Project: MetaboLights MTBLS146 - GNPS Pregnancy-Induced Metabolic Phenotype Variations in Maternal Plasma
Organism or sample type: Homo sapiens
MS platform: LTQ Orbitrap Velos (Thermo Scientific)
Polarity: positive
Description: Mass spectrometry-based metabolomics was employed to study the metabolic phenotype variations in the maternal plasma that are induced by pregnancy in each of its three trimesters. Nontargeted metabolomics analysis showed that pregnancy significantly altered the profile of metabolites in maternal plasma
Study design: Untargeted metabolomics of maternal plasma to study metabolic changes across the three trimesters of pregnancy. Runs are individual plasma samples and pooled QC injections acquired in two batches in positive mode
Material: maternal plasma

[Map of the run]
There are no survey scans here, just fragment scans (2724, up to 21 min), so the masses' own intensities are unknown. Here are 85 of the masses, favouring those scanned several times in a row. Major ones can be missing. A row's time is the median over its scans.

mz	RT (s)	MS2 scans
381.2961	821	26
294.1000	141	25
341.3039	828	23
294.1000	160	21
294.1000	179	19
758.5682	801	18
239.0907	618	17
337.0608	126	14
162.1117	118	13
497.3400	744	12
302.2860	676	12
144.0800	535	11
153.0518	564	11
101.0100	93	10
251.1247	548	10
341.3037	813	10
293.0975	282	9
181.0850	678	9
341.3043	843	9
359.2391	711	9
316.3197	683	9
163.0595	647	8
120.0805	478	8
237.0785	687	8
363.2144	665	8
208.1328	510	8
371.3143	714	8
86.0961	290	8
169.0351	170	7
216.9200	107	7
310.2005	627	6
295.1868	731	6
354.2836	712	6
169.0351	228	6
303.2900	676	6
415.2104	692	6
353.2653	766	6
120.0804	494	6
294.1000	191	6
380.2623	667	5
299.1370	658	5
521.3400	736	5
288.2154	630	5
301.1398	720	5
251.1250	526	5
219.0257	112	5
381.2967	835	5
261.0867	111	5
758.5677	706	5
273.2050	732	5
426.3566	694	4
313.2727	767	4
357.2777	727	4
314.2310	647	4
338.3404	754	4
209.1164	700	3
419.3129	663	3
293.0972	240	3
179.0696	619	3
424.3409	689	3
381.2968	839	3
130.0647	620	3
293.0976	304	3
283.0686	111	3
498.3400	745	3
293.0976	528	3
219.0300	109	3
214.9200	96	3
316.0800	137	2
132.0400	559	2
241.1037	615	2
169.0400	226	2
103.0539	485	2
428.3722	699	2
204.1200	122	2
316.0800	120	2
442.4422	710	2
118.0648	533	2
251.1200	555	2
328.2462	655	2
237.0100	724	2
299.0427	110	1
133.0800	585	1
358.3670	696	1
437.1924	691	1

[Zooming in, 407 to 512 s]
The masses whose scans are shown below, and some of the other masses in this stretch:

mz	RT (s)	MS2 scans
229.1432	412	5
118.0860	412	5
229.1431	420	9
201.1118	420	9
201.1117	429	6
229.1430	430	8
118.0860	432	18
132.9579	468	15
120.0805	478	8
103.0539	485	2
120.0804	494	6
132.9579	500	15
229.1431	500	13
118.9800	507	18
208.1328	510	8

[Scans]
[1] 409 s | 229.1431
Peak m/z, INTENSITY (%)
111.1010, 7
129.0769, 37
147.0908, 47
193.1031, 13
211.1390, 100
Composition C12H21O4+; not identified further. This scan alone may not settle the call. Much of the strong signal is not assigned to this ion.

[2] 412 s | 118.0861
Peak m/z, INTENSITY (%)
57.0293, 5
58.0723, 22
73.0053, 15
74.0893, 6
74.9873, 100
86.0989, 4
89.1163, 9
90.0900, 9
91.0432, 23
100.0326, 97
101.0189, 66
Tentative composition C5H12NO2+. Much of the strong signal is not assigned to this ion.

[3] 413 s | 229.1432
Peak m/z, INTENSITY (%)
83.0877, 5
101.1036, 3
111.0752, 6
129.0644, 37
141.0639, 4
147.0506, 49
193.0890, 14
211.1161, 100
Tentative composition C12H21O4+. This scan alone may not settle the call. Much of the strong signal is not assigned to this ion.

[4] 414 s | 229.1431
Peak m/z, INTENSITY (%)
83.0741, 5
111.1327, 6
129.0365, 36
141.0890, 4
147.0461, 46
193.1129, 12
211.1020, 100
Tentative composition C12H21O4+. This scan alone may not settle the call. Much of the strong signal is not assigned to this ion.

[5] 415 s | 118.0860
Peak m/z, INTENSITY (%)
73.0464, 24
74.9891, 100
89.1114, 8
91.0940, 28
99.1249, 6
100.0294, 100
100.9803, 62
Tentative composition C5H12NO2+. This scan alone may not settle the call. Much of the strong signal is not assigned to this ion.

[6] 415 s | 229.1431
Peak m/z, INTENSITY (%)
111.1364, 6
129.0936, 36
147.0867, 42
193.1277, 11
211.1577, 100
Tentative composition C12H21O4+. This scan alone may not settle the call. Much of the strong signal is not assigned to this ion.

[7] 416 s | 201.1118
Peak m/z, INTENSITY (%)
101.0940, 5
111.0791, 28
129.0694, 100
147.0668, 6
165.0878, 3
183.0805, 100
Tentative composition C10H17O4+. This scan alone may not settle the call. Estimated probability 0.71.
Assigned peaks: 129.0694 C10H9+ | 111.0791 C7H11O+ (loss of C3H6O3)

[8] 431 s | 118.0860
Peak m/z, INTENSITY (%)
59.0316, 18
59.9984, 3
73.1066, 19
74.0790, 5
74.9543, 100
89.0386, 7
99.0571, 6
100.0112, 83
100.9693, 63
Tentative composition C5H12NO2+. Much of the strong signal is not assigned to this ion.

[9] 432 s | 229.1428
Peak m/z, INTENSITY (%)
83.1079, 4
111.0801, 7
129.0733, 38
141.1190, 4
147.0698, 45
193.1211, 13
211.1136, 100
Tentative composition C12H21O4+. This scan alone may not settle the call. Much of the strong signal is not assigned to this ion.

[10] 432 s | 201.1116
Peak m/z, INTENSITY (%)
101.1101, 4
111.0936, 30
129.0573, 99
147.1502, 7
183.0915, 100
Tentative composition C10H17O4+. This scan alone may not settle the call. Much of the strong signal is not assigned to this ion.

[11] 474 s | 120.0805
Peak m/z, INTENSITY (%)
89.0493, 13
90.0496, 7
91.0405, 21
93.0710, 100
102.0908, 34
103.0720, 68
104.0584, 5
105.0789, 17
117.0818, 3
Tentative composition C8H10N+. This scan alone may not settle the call. Much of the strong signal is not assigned to this ion.

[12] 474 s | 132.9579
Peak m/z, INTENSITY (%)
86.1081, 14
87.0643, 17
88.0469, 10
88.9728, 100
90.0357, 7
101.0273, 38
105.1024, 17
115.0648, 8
Reads as inorganic or metal-containing ion. This scan alone may not settle the call. Estimated probability 0.67.

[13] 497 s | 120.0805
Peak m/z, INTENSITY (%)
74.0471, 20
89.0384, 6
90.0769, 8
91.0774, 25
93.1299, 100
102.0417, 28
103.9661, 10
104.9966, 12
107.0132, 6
Tentative composition C8H10N+. This scan alone may not settle the call. Much of the strong signal is not assigned to this ion.

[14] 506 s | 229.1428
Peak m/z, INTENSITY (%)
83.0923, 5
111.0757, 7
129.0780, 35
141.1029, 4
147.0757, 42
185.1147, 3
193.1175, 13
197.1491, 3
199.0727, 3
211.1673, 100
Tentative composition C12H21O4+. This scan alone may not settle the call. Much of the strong signal is not assigned to this ion.

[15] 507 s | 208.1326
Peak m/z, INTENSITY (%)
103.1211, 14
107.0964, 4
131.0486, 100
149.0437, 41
Tentative composition C12H18NO2+. This scan alone may not settle the call. Estimated probability 0.74.
Assigned peaks: 131.0486 C9H7O+

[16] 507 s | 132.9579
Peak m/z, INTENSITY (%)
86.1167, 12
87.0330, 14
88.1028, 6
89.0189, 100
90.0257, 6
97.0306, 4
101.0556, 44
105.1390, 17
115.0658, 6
Reads as inorganic or metal-containing ion. This scan alone may not settle the call. Estimated probability 0.62.

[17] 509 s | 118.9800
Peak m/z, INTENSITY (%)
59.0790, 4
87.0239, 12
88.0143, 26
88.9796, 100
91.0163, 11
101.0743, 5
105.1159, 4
Reads as inorganic or metal-containing ion. This scan alone may not settle the call. Estimated probability 0.78.

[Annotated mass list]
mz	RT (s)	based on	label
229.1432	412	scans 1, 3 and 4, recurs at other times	probably C12H21O4+ (the spectrum may be mixed) (perhaps background, or a peak's tail)
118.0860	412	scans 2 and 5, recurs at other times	tentatively C5H12NO2+ (the spectrum may be mixed) (perhaps background, or a peak's tail)
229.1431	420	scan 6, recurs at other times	tentatively C12H21O4+ (the spectrum may be mixed) (perhaps background, or a peak's tail)
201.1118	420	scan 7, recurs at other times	tentatively C10H17O4+ (perhaps background, or a peak's tail)
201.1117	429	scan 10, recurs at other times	tentatively C10H17O4+ (the spectrum may be mixed) (perhaps background, or a peak's tail)
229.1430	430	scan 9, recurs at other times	tentatively C12H21O4+ (the spectrum may be mixed) (perhaps background, or a peak's tail)
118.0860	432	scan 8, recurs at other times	tentatively C5H12NO2+ (the spectrum may be mixed) (perhaps background, or a peak's tail)
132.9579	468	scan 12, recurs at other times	probably an inorganic or metal-containing ion (perhaps background, or a peak's tail)
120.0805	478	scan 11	tentatively C8H10N+ (the spectrum may be mixed)
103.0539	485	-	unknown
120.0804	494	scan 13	tentatively C8H10N+ (the spectrum may be mixed)
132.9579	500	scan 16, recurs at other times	probably an inorganic or metal-containing ion (perhaps background, or a peak's tail)
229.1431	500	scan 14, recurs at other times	tentatively C12H21O4+ (the spectrum may be mixed) (perhaps background, or a peak's tail)
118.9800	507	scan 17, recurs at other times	probably an inorganic or metal-containing ion (perhaps background, or a peak's tail)
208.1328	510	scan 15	tentatively C12H18NO2+